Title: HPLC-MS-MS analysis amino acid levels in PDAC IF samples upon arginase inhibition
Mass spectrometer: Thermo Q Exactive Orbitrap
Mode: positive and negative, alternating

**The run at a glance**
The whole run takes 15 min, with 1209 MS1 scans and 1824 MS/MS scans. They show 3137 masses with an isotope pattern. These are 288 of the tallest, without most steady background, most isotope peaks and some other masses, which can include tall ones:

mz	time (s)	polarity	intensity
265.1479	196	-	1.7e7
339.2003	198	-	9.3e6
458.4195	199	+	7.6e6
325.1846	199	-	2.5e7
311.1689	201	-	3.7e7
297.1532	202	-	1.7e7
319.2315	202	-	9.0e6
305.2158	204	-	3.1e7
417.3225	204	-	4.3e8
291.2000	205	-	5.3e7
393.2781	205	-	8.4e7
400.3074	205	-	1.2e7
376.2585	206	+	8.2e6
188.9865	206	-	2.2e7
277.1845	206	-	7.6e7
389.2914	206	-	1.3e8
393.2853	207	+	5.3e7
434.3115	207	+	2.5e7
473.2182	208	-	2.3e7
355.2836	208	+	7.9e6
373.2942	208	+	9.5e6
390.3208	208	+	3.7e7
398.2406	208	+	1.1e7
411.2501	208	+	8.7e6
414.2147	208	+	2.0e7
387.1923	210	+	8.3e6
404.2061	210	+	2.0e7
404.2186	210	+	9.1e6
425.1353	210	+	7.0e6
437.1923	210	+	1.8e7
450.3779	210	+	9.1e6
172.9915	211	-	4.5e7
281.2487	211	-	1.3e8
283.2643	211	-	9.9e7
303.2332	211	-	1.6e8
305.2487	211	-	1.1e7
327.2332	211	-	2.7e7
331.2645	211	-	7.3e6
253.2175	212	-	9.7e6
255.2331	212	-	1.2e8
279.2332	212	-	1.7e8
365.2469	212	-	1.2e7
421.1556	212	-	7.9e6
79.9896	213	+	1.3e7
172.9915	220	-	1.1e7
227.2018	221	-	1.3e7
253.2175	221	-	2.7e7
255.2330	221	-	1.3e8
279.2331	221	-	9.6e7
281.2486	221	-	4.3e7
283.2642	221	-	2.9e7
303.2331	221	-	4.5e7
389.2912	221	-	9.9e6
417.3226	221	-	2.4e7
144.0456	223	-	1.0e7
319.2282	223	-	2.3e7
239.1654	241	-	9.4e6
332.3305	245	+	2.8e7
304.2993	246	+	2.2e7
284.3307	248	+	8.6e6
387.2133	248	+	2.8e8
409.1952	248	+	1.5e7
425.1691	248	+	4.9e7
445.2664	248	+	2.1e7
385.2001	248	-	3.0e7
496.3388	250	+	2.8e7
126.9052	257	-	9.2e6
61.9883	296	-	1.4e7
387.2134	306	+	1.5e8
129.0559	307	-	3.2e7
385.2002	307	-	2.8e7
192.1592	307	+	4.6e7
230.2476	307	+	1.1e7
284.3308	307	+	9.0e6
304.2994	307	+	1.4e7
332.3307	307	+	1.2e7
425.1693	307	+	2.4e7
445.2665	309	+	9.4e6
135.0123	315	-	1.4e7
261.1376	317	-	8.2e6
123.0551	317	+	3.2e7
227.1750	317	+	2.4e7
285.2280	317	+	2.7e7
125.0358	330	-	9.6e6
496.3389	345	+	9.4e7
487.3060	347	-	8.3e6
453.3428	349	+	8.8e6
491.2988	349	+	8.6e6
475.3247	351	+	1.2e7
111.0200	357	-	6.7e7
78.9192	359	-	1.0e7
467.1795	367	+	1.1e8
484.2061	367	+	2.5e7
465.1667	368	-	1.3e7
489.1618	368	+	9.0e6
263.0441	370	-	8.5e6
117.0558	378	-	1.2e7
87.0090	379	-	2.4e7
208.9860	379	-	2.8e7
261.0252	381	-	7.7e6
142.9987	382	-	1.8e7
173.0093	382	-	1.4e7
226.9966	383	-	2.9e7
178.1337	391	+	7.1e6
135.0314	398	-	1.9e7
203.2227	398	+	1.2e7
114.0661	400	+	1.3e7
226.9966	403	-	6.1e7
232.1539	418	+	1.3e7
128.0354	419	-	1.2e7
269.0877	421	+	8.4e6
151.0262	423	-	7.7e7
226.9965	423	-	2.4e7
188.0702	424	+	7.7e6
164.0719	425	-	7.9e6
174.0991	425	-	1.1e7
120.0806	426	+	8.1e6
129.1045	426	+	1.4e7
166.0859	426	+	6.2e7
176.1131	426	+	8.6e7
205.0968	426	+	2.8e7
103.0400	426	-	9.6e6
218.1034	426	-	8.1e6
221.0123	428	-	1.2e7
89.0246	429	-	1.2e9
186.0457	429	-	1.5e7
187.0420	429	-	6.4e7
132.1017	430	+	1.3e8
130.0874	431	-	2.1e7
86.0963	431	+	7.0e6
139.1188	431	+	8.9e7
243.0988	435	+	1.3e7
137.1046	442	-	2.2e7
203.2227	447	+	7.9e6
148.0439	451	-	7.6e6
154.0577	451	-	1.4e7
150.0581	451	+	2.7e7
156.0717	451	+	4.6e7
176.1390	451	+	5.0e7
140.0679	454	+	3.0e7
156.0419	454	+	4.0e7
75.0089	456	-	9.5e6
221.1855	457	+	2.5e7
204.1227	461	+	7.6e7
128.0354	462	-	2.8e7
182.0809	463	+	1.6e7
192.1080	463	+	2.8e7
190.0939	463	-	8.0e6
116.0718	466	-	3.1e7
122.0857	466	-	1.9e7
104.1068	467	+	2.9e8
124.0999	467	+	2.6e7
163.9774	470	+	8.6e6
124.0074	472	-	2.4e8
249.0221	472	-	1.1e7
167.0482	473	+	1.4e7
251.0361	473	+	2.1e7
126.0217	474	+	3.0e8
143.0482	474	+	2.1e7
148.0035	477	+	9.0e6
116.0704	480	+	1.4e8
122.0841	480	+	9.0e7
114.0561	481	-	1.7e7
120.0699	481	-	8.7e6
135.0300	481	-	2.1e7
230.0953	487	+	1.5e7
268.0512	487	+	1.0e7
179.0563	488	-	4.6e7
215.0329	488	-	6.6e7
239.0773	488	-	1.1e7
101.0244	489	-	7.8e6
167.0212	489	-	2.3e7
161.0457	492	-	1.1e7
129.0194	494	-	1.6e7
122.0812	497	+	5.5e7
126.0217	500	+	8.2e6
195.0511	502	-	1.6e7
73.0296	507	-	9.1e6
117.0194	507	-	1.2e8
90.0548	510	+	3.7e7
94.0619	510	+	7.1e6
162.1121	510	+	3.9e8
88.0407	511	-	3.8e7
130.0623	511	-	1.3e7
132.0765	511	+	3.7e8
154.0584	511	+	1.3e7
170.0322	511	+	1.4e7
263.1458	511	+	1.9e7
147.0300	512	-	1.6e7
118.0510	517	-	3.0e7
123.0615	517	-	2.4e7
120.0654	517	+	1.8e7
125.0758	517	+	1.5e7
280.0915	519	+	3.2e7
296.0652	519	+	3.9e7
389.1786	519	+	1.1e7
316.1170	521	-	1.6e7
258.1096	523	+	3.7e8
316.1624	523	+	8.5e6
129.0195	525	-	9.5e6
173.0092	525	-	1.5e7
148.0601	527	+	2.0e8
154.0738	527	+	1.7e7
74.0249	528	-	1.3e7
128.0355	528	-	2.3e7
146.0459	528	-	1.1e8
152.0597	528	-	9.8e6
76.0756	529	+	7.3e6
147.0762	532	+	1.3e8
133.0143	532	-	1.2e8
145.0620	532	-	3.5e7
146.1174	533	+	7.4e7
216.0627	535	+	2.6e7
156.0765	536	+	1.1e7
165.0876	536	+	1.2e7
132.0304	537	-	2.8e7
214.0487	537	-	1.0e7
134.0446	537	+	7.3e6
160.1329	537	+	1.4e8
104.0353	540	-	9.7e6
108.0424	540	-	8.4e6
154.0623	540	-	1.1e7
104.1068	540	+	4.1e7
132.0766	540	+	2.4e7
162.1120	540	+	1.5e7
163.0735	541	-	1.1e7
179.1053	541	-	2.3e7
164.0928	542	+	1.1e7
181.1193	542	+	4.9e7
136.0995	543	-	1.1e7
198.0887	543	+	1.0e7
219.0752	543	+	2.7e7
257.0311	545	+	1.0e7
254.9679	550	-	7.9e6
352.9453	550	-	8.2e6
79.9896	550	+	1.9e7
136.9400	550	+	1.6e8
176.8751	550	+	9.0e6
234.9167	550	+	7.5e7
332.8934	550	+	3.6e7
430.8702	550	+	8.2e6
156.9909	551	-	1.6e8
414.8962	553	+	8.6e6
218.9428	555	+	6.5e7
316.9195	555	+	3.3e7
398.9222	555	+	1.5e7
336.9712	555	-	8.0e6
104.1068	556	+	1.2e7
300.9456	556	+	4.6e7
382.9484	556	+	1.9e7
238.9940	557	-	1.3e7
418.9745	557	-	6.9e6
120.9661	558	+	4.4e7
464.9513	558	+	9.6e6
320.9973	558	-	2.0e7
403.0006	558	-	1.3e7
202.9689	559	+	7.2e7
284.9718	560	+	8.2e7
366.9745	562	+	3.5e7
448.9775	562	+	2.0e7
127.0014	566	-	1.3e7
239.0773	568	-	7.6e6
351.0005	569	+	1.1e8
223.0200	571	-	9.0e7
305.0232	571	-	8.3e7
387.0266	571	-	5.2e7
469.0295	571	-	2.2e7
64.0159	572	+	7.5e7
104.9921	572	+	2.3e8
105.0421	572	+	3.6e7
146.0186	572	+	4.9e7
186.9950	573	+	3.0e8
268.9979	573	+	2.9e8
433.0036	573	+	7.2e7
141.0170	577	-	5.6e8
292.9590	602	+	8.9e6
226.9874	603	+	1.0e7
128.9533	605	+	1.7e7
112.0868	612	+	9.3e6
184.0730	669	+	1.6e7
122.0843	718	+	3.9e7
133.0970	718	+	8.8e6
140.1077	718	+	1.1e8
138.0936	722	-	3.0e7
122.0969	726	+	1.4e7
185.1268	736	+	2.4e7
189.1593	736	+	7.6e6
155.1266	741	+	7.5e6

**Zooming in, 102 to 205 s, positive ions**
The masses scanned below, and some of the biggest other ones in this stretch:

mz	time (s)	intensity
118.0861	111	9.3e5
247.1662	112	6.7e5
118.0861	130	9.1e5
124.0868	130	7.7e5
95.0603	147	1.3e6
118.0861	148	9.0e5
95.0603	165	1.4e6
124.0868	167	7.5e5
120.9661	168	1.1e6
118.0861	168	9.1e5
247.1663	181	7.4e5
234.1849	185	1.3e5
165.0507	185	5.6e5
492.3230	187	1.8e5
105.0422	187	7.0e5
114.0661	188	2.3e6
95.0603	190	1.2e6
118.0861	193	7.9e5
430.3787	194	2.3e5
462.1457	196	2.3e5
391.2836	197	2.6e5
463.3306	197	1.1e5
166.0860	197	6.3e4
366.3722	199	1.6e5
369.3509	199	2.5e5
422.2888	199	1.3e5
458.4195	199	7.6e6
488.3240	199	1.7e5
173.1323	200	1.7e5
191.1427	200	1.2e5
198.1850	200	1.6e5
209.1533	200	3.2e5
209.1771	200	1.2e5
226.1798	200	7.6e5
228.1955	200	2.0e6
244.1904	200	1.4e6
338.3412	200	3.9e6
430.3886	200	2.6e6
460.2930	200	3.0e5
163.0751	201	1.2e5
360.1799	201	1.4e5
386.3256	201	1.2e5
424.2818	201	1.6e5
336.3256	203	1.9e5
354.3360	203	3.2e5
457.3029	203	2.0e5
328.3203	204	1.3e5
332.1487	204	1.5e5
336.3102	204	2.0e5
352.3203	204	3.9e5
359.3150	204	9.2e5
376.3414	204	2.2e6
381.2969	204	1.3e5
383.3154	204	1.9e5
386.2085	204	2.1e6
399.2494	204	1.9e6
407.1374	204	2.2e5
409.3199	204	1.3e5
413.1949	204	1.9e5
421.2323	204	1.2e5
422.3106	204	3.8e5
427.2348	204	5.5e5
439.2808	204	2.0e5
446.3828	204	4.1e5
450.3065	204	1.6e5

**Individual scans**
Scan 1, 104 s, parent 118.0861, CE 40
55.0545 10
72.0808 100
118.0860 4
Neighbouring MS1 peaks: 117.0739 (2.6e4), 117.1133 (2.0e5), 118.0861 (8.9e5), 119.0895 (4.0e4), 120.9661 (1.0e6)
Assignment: The ion is C5H12NO2+. (p = 1.00).
Annotated peaks: 55.0545 C4H7+ (CH5NO2 lost) | 72.0808 C4H10N+ (CH2O2 lost) | 118.0860 precursor

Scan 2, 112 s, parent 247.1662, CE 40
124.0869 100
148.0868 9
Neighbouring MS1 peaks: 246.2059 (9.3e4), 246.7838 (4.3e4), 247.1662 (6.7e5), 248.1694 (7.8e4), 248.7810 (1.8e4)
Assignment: Ion formula probably C12H19N6+. (p = 0.74).
Annotated peaks: 124.0869 C6H10N3+ | 148.0868 C8H10N3+ (C4H9N3 lost)

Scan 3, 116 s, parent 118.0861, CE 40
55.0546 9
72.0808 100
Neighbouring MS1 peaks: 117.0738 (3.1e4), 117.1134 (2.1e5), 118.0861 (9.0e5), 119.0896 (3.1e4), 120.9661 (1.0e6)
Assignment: The ion is C5H12NO2+. (p = 1.00).
Annotated peaks: 55.0546 C4H7+ (CH5NO2 lost) | 72.0808 C4H10N+ (CH2O2 lost)

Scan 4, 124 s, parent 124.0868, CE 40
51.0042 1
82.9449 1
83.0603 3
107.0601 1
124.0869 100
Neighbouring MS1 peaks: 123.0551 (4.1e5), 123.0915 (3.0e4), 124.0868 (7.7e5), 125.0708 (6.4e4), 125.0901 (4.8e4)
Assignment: The ion is C6H10N3+. (p = 1.00).
Annotated peaks: 83.0603 C4H7N2+ (C2H3N lost) | 107.0601 C6H7N2+ (NH3 lost) | 124.0869 precursor

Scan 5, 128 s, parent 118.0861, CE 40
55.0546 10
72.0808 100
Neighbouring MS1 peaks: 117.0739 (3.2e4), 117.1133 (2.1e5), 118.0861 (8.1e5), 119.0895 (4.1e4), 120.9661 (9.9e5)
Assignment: The ion is C5H12NO2+. (p = 1.00). Likely class: Carboxylic acids and derivatives.
Annotated peaks: 55.0546 C4H7+ (CH5NO2 lost) | 72.0808 C4H10N+ (CH2O2 lost)

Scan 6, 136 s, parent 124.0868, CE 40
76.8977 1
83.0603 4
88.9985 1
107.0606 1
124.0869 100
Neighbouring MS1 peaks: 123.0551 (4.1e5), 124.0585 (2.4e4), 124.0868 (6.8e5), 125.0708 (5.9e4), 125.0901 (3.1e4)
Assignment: The ion is C6H10N3+. (p = 1.00).
Annotated peaks: 83.0603 C4H7N2+ (C2H3N lost) | 107.0606 C6H7N2+ (NH3 lost) | 124.0869 precursor

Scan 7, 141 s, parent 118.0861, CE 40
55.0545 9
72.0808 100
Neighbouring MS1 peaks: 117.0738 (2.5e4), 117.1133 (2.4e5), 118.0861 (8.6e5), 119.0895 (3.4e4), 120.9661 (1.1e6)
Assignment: The ion is C5H12NO2+. (p = 1.00).
Annotated peaks: 55.0545 C4H7+ (CH5NO2 lost) | 72.0808 C4H10N+ (CH2O2 lost)

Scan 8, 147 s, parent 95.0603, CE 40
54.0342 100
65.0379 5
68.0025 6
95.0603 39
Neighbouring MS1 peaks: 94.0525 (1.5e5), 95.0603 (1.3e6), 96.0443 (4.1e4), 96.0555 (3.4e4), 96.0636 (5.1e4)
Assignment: The ion is C5H7N2+. (p = 0.98).
Annotated peaks: 54.0342 C3H4N+ (C2H3N lost) | 95.0603 precursor

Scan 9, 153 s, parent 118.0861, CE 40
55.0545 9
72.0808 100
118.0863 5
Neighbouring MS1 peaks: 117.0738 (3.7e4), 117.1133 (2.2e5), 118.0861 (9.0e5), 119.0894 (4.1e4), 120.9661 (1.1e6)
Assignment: The ion is C5H12NO2+. (p = 1.00).
Annotated peaks: 55.0545 C4H7+ (CH5NO2 lost) | 72.0808 C4H10N+ (CH2O2 lost) | 118.0863 precursor

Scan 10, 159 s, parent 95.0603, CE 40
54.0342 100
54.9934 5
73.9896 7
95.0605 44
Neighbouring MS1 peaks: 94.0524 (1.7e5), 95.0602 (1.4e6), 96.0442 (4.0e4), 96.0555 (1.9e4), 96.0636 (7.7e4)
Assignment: The ion is C5H7N2+. (p = 0.99).
Annotated peaks: 54.0342 C3H4N+ (C2H3N lost) | 95.0605 precursor

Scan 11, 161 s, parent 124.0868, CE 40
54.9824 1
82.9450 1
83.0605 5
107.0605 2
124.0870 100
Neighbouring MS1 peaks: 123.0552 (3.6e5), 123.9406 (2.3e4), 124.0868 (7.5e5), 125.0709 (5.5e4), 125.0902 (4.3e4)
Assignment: The ion is C6H10N3+. (p = 1.00).
Annotated peaks: 83.0605 C4H7N2+ (C2H3N lost) | 107.0605 C6H7N2+ (NH3 lost) | 124.0870 precursor

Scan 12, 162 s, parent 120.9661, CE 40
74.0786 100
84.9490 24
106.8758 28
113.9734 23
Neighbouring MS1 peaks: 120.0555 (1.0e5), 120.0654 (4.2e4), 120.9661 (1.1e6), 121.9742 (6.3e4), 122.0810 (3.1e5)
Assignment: Likely inorganic or metal-containing ion. (p = 0.65)

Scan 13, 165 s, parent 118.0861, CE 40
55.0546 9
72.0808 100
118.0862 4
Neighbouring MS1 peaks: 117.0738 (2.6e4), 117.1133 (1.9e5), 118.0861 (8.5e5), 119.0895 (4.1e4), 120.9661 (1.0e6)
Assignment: The ion is C5H12NO2+. (p = 1.00). Likely class: Carboxylic acids and derivatives.
Annotated peaks: 55.0546 C4H7+ (CH5NO2 lost) | 72.0808 C4H10N+ (CH2O2 lost) | 118.0862 precursor

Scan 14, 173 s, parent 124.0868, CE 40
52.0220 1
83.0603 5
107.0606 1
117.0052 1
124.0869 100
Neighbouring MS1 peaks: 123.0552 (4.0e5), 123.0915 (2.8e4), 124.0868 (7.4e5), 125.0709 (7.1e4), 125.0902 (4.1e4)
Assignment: The ion is C6H10N3+. (p = 1.00).
Annotated peaks: 83.0603 C4H7N2+ (C2H3N lost) | 107.0606 C6H7N2+ (NH3 lost) | 124.0869 precursor

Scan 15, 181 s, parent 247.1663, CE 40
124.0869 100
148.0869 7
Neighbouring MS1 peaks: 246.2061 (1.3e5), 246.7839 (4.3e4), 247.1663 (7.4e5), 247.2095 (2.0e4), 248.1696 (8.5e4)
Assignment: Ion formula probably C12H19N6+. (p = 0.74).
Annotated peaks: 124.0869 C6H10N3+ | 148.0869 C8H10N3+ (C4H9N3 lost)

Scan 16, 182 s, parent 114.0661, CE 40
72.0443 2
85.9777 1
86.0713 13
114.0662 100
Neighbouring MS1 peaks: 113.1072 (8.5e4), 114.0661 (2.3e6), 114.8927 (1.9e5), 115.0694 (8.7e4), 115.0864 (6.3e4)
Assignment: Ion C4H8N3O+, likely [M+H]+ of C4H7N3O; structure open. (p = 0.80).
Structure candidates for C4H7N3O [M+H]+, most likely first: Creatinine, CN1CC(=O)NC1=N (0.27) | not listed (0.73)
Annotated peaks: 72.0443 C3H6NO+ (CH2N2 lost) | 86.0713 C3H8N3+ (CO lost) | 114.0662 precursor

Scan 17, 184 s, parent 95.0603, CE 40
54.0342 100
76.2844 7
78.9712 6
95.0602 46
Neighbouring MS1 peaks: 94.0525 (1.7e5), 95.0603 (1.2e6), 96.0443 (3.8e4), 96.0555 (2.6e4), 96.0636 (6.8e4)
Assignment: The ion is C5H7N2+. A better scan would help confirm this. (p = 0.98).
Annotated peaks: 54.0342 C3H4N+ (C2H3N lost) | 95.0602 precursor

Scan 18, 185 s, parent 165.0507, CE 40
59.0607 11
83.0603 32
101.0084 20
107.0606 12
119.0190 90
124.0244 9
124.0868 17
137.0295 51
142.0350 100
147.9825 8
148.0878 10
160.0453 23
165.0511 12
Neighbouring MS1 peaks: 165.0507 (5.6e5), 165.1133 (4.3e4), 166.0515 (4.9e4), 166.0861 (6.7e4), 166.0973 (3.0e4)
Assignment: Reads as magnesium adduct ion (MgC6H9N2O2+). (p = 0.94)

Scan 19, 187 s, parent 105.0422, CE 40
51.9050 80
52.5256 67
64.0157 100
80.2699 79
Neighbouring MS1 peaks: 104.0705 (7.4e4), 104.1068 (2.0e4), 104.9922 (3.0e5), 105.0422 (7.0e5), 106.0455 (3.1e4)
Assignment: The ion is C4H6N2Na+. This ion alone may not settle the call. Much of the strong signal is not assigned to this ion.

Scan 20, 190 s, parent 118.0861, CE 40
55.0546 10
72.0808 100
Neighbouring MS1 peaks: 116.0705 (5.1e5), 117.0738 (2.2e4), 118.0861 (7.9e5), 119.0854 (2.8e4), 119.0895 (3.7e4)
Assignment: The ion is C5H12NO2+. (p = 1.00). Likely class: Carboxylic acids and derivatives.
Annotated peaks: 55.0546 C4H7+ (CH5NO2 lost) | 72.0808 C4H10N+ (CH2O2 lost)

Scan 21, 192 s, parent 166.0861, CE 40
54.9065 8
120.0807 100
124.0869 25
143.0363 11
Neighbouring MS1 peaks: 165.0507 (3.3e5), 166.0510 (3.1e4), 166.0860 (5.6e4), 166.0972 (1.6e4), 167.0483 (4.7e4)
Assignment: Ion C9H12NO2+, likely [M+H]+ of C9H11NO2; structure open. (p = 0.94).
Structure candidates for C9H11NO2 [M+H]+, most likely first: Phenylalanine, NC(Cc1ccccc1)C(=O)O (0.27) | not listed (0.73)
Annotated peaks: 120.0807 C8H10N+ (CH2O2 lost)

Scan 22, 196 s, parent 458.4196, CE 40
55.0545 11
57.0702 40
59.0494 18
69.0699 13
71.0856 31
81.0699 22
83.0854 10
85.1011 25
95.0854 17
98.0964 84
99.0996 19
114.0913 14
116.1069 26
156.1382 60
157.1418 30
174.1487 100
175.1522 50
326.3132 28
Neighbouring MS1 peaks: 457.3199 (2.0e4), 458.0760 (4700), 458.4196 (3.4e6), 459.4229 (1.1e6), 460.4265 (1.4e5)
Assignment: Ion C27H56NO4+, likely [M+H]+ of C27H55NO4; structure open. (p = 0.96). Likely class: Fatty Acyls.
Annotated peaks: 55.0545 C4H7+ | 57.0702 C4H9+ | 59.0494 C3H7O+ | 69.0699 C5H9+ | 71.0856 C5H11+ | 81.0699 C6H9+ | 83.0854 C6H11+ | 85.1011 C6H13+ | 95.0854 C7H11+ | 98.0964 C6H12N+ | 114.0913 C6H12NO+ | 116.1069 C6H14NO+ | 156.1382 C9H18NO+ | 174.1487 C9H20NO2+

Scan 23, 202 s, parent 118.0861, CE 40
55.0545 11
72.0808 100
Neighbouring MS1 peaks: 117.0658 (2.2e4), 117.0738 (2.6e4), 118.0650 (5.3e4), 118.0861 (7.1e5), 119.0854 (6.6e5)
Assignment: The ion is C5H12NO2+. (p = 1.00). Likely class: Carboxylic acids and derivatives.
Annotated peaks: 55.0545 C4H7+ (CH5NO2 lost) | 72.0808 C4H10N+ (CH2O2 lost)

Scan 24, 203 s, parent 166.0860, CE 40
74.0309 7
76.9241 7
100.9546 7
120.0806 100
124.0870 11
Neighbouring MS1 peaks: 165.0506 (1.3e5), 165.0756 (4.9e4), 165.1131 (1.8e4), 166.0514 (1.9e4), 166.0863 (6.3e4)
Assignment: Ion C9H12NO2+, likely [M+H]+ of C9H11NO2; structure open. (p = 0.95).
Structure candidates for C9H11NO2 [M+H]+, most likely first: Phenylalanine, NC(Cc1ccccc1)C(=O)O (0.27) | not listed (0.73)
Annotated peaks: 120.0806 C8H10N+ (CH2O2 lost)

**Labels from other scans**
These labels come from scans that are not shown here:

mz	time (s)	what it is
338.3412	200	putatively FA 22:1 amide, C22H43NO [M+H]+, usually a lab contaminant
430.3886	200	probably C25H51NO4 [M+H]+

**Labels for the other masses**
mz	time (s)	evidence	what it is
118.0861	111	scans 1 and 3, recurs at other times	C5H12NO2+ (perhaps background, or a peak's tail)
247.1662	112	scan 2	tentatively C12H19N6+
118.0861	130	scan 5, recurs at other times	C5H12NO2+ (perhaps background, or a peak's tail)
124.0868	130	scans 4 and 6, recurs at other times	C6H10N3+ (perhaps background, or a peak's tail)
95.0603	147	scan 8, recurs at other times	C5H7N2+ (perhaps background, or a peak's tail)
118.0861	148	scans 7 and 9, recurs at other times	C5H12NO2+ (perhaps background, or a peak's tail)
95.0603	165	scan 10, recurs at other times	C5H7N2+ (perhaps background, or a peak's tail)
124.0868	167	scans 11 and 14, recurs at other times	C6H10N3+ (perhaps background, or a peak's tail)
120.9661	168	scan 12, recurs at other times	probably an inorganic or metal-containing ion (perhaps background, or a peak's tail)
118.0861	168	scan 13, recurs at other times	C5H12NO2+ (perhaps background, or a peak's tail)
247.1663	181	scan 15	tentatively C12H19N6+
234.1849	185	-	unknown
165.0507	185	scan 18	probably a magnesium adduct ion
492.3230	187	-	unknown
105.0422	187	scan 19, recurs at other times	probably C4H6N2Na+ (the spectrum may be mixed) (perhaps background, or a peak's tail)
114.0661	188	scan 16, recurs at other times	probably C4H7N3O [M+H]+ (perhaps background, or a peak's tail)
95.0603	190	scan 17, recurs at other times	probably C5H7N2+ (perhaps background, or a peak's tail)
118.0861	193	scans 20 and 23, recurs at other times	C5H12NO2+ (perhaps background, or a peak's tail)
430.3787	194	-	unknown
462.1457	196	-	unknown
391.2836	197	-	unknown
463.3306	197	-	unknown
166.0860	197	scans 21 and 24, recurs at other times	probably C9H11NO2 [M+H]+ (perhaps background, or a peak's tail)
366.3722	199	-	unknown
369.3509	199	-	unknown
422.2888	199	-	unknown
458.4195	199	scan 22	probably C27H55NO4 [M+H]+
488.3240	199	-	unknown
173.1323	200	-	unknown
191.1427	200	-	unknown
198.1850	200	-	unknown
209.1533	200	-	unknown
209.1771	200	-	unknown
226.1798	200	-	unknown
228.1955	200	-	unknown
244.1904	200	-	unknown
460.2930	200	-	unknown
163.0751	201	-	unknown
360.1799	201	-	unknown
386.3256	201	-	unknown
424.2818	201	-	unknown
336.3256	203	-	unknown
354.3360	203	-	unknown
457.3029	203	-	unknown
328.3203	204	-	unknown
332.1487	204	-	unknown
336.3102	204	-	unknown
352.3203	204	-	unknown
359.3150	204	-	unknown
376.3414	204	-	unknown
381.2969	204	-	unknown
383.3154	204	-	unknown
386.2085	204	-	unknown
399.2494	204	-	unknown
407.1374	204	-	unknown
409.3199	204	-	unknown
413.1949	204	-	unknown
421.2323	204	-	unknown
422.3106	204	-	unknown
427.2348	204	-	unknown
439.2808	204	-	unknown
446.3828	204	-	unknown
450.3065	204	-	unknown